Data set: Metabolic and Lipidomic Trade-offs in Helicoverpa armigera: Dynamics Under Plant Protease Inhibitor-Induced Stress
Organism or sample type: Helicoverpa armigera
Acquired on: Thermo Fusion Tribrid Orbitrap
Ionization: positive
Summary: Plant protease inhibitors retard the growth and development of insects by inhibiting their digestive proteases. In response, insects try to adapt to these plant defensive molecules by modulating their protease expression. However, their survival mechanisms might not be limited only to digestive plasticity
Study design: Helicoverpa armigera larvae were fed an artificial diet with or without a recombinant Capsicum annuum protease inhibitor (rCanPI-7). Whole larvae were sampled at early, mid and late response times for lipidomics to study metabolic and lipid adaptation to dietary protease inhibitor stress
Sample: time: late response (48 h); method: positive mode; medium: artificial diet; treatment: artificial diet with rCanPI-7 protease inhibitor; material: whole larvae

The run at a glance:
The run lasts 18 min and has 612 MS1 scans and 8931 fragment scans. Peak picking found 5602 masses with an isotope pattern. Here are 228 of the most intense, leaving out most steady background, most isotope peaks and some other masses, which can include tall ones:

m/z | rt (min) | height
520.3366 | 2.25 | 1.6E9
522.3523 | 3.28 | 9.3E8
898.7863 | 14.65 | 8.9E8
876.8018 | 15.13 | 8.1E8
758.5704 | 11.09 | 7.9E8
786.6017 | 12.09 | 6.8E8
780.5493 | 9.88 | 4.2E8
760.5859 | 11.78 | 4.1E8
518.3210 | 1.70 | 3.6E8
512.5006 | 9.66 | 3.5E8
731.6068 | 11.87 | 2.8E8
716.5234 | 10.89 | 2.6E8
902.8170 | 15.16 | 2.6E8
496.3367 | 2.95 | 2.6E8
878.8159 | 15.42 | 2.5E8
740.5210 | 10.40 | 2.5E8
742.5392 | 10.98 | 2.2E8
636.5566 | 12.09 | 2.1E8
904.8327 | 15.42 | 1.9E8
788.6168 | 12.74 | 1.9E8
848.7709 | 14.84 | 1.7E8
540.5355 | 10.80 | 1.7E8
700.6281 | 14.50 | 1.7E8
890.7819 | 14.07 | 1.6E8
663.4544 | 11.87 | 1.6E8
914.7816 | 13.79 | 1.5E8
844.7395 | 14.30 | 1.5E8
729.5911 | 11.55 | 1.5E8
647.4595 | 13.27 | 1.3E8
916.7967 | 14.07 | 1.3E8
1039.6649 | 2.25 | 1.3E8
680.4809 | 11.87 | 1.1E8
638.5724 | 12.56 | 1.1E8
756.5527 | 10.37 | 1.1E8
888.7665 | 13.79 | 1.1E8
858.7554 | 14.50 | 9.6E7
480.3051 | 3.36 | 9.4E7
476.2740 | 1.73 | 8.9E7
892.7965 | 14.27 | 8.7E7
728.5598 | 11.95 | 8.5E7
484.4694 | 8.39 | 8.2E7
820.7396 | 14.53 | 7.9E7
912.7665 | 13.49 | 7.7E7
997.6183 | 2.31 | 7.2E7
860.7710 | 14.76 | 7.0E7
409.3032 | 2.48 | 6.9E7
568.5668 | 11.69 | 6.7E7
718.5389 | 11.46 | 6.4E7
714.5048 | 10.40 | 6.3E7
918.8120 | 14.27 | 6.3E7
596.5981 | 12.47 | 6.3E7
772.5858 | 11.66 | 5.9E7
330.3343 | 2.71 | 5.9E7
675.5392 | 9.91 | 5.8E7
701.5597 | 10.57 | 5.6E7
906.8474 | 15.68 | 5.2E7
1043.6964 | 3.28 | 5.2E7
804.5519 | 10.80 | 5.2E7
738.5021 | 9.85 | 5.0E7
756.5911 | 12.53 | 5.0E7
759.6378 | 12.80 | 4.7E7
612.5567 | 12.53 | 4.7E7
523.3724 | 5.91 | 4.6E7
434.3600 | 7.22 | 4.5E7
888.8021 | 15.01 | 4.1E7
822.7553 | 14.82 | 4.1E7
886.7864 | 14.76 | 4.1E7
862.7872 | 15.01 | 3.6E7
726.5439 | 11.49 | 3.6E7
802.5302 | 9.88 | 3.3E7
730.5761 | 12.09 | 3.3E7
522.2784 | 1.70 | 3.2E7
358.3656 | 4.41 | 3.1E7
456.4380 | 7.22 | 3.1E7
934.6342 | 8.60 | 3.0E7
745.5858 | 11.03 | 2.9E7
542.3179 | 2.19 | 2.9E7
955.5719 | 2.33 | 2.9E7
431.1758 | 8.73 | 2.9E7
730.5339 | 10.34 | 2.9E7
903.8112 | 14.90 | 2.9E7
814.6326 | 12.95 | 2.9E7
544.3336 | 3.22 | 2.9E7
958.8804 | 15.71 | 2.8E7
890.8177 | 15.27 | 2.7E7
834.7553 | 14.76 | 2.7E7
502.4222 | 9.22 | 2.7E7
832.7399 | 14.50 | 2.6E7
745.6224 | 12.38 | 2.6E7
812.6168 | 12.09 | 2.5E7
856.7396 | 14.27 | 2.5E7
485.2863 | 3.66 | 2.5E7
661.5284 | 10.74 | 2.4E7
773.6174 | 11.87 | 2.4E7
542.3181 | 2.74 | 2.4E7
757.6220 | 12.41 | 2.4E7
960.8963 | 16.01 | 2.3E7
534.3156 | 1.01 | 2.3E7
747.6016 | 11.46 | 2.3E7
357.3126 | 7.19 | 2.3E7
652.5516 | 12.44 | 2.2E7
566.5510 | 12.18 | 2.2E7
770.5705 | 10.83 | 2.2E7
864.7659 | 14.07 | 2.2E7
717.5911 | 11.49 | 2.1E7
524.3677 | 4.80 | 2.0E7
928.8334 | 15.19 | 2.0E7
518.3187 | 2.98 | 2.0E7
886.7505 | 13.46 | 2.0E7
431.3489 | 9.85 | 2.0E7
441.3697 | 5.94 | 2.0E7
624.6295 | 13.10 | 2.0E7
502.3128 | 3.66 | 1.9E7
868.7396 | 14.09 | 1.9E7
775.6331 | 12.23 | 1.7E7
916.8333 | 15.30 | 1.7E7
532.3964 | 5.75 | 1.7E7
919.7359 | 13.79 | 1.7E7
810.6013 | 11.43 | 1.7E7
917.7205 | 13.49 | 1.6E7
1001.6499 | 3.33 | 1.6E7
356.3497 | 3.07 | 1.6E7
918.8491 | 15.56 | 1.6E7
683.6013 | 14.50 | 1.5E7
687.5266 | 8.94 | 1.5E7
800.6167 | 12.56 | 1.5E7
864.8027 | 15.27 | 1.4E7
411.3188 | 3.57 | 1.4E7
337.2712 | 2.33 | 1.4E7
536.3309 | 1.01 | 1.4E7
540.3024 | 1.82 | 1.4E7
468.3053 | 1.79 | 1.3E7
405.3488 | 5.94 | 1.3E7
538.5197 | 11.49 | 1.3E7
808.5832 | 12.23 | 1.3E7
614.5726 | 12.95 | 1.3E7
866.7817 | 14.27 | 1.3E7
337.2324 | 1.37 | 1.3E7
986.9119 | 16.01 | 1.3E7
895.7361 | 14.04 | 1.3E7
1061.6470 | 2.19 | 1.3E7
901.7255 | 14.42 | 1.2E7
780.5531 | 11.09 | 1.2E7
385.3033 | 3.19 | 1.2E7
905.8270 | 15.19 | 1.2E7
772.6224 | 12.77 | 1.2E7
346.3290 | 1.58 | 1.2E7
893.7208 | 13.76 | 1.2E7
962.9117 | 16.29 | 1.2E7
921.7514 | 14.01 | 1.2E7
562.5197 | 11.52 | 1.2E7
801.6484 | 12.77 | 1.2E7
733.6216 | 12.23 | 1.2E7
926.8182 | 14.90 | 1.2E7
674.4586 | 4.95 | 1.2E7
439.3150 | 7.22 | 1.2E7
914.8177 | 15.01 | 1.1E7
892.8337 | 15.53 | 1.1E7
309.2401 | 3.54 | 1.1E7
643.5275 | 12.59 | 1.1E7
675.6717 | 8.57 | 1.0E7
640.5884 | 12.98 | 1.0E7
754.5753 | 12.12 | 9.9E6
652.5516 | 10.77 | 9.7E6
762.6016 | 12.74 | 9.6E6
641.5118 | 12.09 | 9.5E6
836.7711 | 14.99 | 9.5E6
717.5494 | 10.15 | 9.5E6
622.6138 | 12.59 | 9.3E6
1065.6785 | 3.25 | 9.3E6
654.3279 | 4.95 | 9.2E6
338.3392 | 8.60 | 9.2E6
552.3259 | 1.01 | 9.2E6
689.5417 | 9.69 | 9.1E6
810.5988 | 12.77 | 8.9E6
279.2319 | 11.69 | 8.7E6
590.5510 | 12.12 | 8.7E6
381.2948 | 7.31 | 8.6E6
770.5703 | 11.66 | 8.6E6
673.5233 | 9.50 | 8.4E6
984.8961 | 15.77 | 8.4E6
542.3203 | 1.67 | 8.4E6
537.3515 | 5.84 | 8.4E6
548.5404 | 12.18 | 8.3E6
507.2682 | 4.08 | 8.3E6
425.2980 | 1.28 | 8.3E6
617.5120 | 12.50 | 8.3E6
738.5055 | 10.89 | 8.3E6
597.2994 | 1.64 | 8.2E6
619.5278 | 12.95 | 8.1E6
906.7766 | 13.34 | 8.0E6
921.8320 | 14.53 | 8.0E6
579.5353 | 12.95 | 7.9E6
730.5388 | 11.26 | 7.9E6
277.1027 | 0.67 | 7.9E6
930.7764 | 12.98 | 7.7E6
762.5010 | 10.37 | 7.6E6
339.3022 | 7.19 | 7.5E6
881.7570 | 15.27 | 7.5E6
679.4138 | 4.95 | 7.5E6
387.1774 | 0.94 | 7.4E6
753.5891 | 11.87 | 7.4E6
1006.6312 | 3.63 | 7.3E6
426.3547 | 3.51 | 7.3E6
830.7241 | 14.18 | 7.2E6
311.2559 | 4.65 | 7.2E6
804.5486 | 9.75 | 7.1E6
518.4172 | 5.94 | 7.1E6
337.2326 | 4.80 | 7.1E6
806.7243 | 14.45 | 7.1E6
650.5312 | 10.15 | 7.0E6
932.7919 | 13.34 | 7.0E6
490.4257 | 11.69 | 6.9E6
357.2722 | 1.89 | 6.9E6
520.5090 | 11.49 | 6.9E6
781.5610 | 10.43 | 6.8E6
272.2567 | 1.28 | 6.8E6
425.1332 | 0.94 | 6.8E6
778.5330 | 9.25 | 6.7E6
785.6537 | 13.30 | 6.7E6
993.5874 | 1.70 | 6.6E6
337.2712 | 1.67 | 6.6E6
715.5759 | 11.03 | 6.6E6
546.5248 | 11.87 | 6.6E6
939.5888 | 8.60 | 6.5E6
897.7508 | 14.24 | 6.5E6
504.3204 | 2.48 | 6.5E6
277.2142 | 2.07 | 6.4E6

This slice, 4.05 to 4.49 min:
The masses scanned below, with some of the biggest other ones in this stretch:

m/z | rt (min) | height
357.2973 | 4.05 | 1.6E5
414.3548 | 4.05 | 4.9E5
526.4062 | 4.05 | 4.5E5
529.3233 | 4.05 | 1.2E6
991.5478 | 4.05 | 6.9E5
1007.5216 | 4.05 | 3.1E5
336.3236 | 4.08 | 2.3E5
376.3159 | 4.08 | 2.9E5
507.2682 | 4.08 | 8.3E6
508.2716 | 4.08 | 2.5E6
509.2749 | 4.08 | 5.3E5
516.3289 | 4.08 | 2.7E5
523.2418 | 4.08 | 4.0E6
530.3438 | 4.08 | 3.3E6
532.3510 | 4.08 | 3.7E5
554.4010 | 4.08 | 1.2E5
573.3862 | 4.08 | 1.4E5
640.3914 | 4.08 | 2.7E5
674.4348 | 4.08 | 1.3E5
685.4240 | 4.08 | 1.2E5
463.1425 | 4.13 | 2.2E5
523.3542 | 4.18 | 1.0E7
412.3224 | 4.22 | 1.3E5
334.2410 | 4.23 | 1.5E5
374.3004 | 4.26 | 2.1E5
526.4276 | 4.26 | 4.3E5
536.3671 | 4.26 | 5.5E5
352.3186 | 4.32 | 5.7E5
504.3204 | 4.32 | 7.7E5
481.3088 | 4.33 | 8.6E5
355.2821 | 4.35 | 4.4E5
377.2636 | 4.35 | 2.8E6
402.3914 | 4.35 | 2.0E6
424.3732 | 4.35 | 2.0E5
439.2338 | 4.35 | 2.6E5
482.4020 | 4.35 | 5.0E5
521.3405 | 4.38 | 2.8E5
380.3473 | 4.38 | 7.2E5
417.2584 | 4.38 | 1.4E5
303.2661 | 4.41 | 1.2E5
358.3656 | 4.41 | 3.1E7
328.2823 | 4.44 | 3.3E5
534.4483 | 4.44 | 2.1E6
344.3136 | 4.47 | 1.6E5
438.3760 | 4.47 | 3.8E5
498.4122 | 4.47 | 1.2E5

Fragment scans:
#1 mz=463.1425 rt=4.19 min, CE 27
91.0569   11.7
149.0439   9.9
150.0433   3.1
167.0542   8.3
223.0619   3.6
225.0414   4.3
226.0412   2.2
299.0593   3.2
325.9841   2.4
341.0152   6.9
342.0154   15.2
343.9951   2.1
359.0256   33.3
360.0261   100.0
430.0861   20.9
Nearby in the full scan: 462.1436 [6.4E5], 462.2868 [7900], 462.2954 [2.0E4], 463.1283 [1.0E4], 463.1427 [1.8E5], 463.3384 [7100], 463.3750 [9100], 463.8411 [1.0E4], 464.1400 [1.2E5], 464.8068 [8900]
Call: Reads as siloxane background ion. This scan alone may not settle the call.

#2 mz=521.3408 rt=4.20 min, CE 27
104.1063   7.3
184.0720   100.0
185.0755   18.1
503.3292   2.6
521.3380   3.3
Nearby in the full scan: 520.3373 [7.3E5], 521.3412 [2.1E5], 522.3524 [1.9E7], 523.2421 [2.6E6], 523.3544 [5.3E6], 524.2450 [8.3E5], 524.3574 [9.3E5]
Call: Tentatively the lipid LPC 18:2 (C26H50NO7P, [M+H]+). The selected precursor is its M+1 isotope peak.

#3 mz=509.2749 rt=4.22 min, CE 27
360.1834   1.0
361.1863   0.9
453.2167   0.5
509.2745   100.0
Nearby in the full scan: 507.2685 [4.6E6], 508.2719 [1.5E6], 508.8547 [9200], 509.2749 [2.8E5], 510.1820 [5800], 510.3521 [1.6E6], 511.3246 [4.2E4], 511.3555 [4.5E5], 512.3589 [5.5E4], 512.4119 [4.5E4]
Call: Ion formula probably C29H43NaO4P+. Another ion of the same compound would help confirm this.
Peak formulas, by exact mass: 509.2745: C29H43NaO4P+ (precursor) | 453.2167: C25H35NaO4P+ | 361.1863: C19H31NaO3P+

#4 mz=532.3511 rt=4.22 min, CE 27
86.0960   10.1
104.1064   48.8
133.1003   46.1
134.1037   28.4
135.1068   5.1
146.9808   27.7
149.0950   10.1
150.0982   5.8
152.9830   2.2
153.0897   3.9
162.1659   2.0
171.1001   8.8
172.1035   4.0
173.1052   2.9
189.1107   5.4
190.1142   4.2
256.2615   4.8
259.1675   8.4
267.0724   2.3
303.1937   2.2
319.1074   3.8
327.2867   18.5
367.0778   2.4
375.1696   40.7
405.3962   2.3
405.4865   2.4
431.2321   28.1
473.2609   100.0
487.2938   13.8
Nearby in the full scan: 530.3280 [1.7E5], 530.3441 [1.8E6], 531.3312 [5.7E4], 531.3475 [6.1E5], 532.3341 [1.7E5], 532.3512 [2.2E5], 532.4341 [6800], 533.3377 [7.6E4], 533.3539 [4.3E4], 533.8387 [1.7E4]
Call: Ion formula probably C31H48NO6+. The selected precursor is its M+2 isotope peak.

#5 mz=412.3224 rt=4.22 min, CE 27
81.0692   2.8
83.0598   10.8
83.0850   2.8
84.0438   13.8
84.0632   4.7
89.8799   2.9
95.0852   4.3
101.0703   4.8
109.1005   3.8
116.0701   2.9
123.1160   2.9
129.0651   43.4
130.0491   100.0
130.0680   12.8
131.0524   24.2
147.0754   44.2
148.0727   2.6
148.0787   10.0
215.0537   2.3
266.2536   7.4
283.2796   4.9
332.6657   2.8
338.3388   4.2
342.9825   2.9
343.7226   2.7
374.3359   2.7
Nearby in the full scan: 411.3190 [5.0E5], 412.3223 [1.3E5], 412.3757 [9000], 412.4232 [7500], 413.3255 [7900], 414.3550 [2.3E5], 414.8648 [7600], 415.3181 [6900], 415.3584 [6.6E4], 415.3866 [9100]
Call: Composition C27H42NO2+; not identified further. Possibly formed in the source. Some main peaks are unassigned, so the spectrum may be mixed.

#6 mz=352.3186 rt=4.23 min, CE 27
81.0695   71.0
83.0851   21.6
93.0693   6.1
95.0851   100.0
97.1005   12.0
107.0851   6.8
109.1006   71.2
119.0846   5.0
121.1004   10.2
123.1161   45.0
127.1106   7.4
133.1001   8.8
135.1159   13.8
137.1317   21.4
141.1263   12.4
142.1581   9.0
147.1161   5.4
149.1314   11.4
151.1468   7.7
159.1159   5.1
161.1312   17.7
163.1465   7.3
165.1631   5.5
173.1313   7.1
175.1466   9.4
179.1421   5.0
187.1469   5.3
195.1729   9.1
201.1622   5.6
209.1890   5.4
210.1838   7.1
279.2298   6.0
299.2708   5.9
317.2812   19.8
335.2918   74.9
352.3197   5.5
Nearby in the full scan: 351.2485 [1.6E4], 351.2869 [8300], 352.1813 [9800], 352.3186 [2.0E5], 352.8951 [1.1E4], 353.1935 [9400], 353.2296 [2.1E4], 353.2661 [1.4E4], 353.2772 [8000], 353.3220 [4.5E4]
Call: Tentatively the lipid FA 22:3 (C22H38O2, [M+NH4]+).
Peak formulas, by exact mass: 352.3197: C22H42NO2+ (precursor) | 335.2918: C22H39O2+ | 317.2812: C22H37O+ | 299.2708: C22H35+ | 279.2298: C18H31O2+ | 210.1838: C13H24NO+ | 209.1890: C14H25O+ | 195.1729: C13H23O+ | 187.1469: C14H19+ | 179.1421: C12H19O+ | 175.1466: C13H19+ | 173.1313: C13H17+ | 165.1631: C12H21+ | 163.1465: C12H19+ | 161.1312: C12H17+ | 159.1159: C12H15+ | 151.1468: C11H19+ | 149.1314: C11H17+ | 147.1161: C11H15+ | 141.1263: C9H17O+ | 137.1317: C10H17+ | 135.1159: C10H15+ | 133.1001: C10H13+ | 127.1106: C8H15O+ | 123.1161: C9H15+ | 121.1004: C9H13+ | 119.0846: C9H11+ | 109.1006: C8H13+ | 107.0851: C8H11+ | 97.1005: C7H13+ | 95.0851: C7H11+ | 93.0693: C7H9+ | 83.0851: C6H11+ | 81.0695: C6H9+

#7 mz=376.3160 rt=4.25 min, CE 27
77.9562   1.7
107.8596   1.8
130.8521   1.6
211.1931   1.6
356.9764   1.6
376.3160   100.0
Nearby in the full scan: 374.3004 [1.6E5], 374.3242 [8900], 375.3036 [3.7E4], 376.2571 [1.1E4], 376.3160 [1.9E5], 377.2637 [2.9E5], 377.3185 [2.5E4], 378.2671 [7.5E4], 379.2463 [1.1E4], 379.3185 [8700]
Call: Composition C22H43NNaO2+; not identified further. Another ion of the same compound would help confirm this.

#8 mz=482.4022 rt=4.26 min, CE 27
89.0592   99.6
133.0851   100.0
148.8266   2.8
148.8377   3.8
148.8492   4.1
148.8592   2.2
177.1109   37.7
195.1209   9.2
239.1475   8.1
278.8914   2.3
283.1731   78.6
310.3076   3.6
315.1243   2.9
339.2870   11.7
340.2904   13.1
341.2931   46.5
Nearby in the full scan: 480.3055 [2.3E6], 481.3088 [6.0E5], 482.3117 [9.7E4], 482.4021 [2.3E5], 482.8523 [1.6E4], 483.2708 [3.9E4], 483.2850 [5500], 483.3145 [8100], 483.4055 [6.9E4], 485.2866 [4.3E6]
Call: [M+NH4]+ of C25H52O7; a weak lead is CCCCCCCCCCCCCOCCOCCOCCOCCOCCOCCO or something close to it. Likely class: Organooxygen compounds.
Chance of each structure for C25H52O7 [M+NH4]+: CCCCCCCCCCCCCOCCOCCOCCOCCOCCOCCO (0.30) | CCCCCCCCCCCC(C)OCCOCCOCCOCCOCCOCCO (in silico) (0.07) | other (0.63)
Peak formulas, by exact mass: 283.1731: C12H27O7+ | 239.1475: C10H23O6+ | 195.1209: C8H19O5+

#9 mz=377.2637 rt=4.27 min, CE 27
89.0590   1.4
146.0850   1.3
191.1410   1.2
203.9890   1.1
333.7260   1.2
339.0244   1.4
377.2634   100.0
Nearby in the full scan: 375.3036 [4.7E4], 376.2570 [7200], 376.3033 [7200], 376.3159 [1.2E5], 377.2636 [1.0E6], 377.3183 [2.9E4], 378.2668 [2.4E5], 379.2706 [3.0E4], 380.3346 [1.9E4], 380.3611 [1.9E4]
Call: Composition C21H38NaO4+; not identified further. Another ion of the same compound would help confirm this.

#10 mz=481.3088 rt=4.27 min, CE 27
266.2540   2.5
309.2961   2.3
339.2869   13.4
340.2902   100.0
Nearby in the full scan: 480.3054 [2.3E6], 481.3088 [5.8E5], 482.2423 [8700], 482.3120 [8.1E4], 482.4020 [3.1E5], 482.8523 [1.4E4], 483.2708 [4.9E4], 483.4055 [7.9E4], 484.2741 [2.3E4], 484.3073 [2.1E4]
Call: Composition C23H47NO7P+; not identified further. Likely class: Glycerophospholipids. The selected precursor is its M+1 isotope peak.

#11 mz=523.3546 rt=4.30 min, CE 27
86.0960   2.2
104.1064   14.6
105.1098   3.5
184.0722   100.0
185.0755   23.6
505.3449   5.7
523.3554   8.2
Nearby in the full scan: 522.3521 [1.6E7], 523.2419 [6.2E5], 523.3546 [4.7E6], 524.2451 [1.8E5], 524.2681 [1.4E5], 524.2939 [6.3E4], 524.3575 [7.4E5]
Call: Composition C26H53NO7P+; not identified further. Likely class: Glycerophospholipids. The selected precursor is its M+1 isotope peak.

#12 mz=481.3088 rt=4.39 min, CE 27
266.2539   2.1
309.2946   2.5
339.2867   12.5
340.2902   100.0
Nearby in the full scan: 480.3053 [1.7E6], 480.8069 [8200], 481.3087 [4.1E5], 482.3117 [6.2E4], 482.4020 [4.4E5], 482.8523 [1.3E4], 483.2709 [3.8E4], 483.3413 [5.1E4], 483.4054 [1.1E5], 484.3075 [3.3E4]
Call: Composition C23H47NO7P+; not identified further. Likely class: Glycerophospholipids. The selected precursor is its M+1 isotope peak.

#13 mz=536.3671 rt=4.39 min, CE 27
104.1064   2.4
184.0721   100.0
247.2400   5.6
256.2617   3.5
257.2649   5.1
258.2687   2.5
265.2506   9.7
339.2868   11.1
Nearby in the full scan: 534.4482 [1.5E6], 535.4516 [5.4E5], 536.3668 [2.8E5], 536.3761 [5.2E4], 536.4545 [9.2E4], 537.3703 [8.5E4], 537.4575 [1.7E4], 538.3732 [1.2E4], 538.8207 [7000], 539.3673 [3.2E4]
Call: Ion C27H55NO7P+, likely [M+H]+ of C27H54NO7P; structure open. Likely class: Glycerophospholipids.
Peak formulas, by exact mass: 339.2868: C21H39O3+ | 265.2506: C18H33O+ | 247.2400: C18H31+ | 184.0721: C5H15NO4P+

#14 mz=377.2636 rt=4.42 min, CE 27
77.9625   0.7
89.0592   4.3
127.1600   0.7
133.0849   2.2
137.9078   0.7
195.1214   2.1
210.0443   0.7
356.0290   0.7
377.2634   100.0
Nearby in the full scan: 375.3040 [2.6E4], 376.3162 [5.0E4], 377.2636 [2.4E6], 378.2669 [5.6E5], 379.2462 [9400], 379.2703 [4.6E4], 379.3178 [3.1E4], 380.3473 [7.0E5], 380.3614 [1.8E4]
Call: Likely the lipid MG 18:2 (C21H38O4, [M+Na]+). Another ion of the same compound would help confirm this.

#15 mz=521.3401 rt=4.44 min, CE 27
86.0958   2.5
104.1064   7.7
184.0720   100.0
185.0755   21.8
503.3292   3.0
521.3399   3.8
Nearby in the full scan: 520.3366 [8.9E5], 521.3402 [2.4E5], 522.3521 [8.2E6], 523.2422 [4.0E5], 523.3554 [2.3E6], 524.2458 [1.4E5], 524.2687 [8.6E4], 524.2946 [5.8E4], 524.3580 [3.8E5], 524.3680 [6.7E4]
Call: Tentatively the lipid LPC 18:2 (C26H50NO7P, [M+H]+). The selected precursor is its M+1 isotope peak.

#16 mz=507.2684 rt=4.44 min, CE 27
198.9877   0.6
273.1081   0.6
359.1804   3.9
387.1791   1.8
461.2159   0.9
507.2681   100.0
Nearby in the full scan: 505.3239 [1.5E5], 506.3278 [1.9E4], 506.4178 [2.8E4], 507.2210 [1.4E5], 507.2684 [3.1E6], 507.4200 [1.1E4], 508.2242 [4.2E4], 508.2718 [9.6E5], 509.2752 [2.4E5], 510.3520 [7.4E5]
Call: [M+Na]+ of C29H40O6; best candidate, uncertain: CCCc1ccc(C2OC(C(O)CO)C3OC(c4ccc(CCC)cc4)OC(CCC)C3O2)cc1.
Chance of each structure for C29H40O6 [M+Na]+: CCCc1ccc(C2OC(C(O)CO)C3OC(c4ccc(CCC)cc4)OC(CCC)C3O2)cc1 (0.53) | other (0.47)

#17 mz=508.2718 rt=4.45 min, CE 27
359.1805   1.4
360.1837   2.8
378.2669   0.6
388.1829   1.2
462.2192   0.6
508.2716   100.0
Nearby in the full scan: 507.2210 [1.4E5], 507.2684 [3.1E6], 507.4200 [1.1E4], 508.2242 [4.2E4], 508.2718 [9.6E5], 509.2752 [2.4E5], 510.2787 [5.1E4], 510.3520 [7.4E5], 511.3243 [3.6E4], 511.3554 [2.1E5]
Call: [M+Na]+ of C29H40O6; best candidate, uncertain: CCCc1ccc(C2OC(C(O)CO)C3OC(c4ccc(CCC)cc4)OC(CCC)C3O2)cc1. The selected precursor is its M+1 isotope peak.

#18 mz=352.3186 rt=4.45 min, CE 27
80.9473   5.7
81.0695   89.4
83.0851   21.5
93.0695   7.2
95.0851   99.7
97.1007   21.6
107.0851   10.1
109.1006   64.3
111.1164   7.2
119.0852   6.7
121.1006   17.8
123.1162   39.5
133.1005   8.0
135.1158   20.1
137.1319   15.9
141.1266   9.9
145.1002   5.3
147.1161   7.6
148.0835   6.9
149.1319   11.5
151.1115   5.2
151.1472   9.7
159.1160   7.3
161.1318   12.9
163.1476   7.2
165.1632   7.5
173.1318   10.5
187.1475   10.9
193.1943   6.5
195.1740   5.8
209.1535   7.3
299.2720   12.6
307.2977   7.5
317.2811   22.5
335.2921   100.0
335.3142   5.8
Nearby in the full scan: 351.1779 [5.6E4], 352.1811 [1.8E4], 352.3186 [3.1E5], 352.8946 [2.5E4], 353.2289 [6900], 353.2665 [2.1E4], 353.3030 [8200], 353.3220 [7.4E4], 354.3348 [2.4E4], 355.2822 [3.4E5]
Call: Tentatively the lipid FA 22:3 (C22H38O2, [M+NH4]+).
Peak formulas, by exact mass: 335.2921: C22H39O2+ | 317.2811: C22H37O+ | 307.2977: C21H39O+ | 299.2720: C22H35+ | 209.1535: C13H21O2+ | 195.1740: C13H23O+ | 193.1943: C14H25+ | 187.1475: C14H19+ | 173.1318: C13H17+ | 165.1632: C12H21+ | 163.1476: C12H19+ | 161.1318: C12H17+ | 159.1160: C12H15+ | 151.1472: C11H19+ | 151.1115: C10H15O+ | 149.1319: C11H17+ | 147.1161: C11H15+ | 145.1002: C11H13+ | 141.1266: C9H17O+ | 137.1319: C10H17+ | 135.1158: C10H15+ | 133.1005: C10H13+ | 123.1162: C9H15+ | 121.1006: C9H13+ | 119.0852: C9H11+ | 111.1164: C8H15+ | 109.1006: C8H13+ | 107.0851: C8H11+ | 97.1007: C7H13+ | 95.0851: C7H11+ | 93.0695: C7H9+ | 83.0851: C6H11+ | 81.0695: C6H9+

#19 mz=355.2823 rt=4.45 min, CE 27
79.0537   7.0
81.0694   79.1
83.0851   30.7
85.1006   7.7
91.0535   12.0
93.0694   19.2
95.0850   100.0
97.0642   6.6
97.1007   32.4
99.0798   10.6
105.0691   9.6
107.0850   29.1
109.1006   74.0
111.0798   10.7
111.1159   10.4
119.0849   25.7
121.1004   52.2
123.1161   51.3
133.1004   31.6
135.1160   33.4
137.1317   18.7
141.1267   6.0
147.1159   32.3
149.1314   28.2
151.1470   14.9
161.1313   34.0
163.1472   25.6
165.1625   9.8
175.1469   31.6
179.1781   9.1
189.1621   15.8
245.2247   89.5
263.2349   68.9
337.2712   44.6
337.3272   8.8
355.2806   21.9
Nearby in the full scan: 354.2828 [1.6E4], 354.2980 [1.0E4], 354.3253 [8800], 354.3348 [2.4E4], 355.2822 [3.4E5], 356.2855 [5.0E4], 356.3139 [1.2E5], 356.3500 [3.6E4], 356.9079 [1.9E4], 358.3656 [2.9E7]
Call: Elutes with scan 14, and together they fit one molecule, C21H38O4, as [M+Na]+ there and [M+H]+ here. That would make the ion C21H39O4+.
Peak formulas, by exact mass: 355.2806: C21H39O4+ (precursor) | 337.2712: C21H37O3+ | 263.2349: C18H31O+ | 245.2247: C18H29+ | 189.1621: C14H21+ | 179.1781: C13H23+ | 175.1469: C13H19+ | 165.1625: C12H21+ | 163.1472: C12H19+ | 161.1313: C12H17+ | 151.1470: C11H19+ | 149.1314: C11H17+ | 147.1159: C11H15+ | 141.1267: C9H17O+ | 137.1317: C10H17+ | 135.1160: C10H15+ | 133.1004: C10H13+ | 123.1161: C9H15+ | 121.1004: C9H13+ | 119.0849: C9H11+ | 111.1159: C8H15+ | 111.0798: C7H11O+ | 109.1006: C8H13+ | 107.0850: C8H11+ | 105.0691: C8H9+ | 99.0798: C6H11O+ | 97.1007: C7H13+ | 97.0642: C6H9O+ | 95.0850: C7H11+ | 93.0694: C7H9+ | 91.0535: C7H7+ | 85.1006: C6H13+ | 83.0851: C6H11+ | 81.0694: C6H9+ | 79.0537: C6H7+

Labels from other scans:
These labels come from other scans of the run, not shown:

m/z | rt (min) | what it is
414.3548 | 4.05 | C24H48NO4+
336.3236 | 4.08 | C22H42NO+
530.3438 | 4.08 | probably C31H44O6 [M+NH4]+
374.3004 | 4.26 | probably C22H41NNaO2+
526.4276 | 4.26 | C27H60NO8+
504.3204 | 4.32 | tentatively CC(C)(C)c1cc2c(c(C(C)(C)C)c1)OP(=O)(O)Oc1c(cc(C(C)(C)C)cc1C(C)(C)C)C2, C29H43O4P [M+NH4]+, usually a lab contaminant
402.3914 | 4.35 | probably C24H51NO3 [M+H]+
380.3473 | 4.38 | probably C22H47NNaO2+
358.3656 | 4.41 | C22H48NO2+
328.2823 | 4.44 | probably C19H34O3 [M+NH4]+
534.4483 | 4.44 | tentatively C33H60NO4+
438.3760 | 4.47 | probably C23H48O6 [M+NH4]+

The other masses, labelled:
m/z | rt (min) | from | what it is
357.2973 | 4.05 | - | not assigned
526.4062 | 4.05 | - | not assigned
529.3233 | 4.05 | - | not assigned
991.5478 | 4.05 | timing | probably [2M+Na]+ of the molecule that gives 507.2682 (C29H40O6)
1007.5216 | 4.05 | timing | probably [2M+K]+ of the molecule that gives 507.2682 (C29H40O6)
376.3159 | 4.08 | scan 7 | probably C22H43NNaO2+
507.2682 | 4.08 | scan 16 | tentatively CCCc1ccc(C2OC(C(O)CO)C3OC(c4ccc(CCC)cc4)OC(CCC)C3O2)cc1, C29H40O6 [M+Na]+
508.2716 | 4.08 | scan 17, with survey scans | probably an isotope peak of 507.2682
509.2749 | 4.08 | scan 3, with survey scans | probably an isotope peak of 507.2682, and not the ion that its scan alone suggests
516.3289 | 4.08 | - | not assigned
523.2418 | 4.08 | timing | probably [M+K]+ of the molecule that gives 507.2682 (C29H40O6)
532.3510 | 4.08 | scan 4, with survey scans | probably an isotope peak of 530.3438
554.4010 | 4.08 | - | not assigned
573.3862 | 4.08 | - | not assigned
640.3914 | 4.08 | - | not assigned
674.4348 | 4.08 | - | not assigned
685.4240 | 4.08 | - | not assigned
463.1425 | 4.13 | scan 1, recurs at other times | probably a siloxane background ion (perhaps background, or a peak's tail)
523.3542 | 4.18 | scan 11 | perhaps an isotope peak of C26H53NO7P+
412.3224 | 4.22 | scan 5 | probably C27H42NO2+ (the spectrum may be mixed)
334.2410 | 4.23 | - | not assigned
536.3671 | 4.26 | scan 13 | probably C27H54NO7P [M+H]+
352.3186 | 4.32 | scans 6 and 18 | tentatively FA 22:3, C22H38O2 [M+NH4]+
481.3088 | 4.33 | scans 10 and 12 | perhaps an isotope peak of C23H47NO7P+
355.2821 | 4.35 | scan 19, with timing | probably [M+H]+ of the molecule that gives 377.2636 (likely MG 18:2)
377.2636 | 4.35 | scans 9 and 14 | likely MG 18:2, C21H38O4 [M+Na]+
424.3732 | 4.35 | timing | probably [M+Na]+ of the molecule that gives 402.3914 (C24H51NO3)
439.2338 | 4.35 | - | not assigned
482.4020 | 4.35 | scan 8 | tentatively CCCCCCCCCCCCCOCCOCCOCCOCCOCCOCCO or an isomer, C25H52O7 [M+NH4]+, usually a lab contaminant
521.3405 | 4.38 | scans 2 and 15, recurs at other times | perhaps an isotope peak of C26H51NO7P+ (perhaps background, or a peak's tail)
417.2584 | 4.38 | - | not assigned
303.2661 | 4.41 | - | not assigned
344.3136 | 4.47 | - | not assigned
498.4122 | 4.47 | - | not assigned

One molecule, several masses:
- At 4.08 min, 4 masses probably come from one molecule, tentatively CCCc1ccc(C2OC(C(O)CO)C3OC(c4ccc(CCC)cc4)OC(CCC)C3O2)cc1 (C29H40O6): 507.2682 [M+Na]+, 523.2418 [M+K]+, 991.5478 [2M+Na]+ and 1007.5216 [2M+K]+.
- At 4.35 min, 2 masses probably come from one molecule, likely MG 18:2 (C21H38O4): 377.2636 [M+Na]+ and 355.2821 [M+H]+.
- At 4.35 min, 2 masses probably come from one molecule, C24H51NO3: 402.3914 [M+H]+ and 424.3732 [M+Na]+.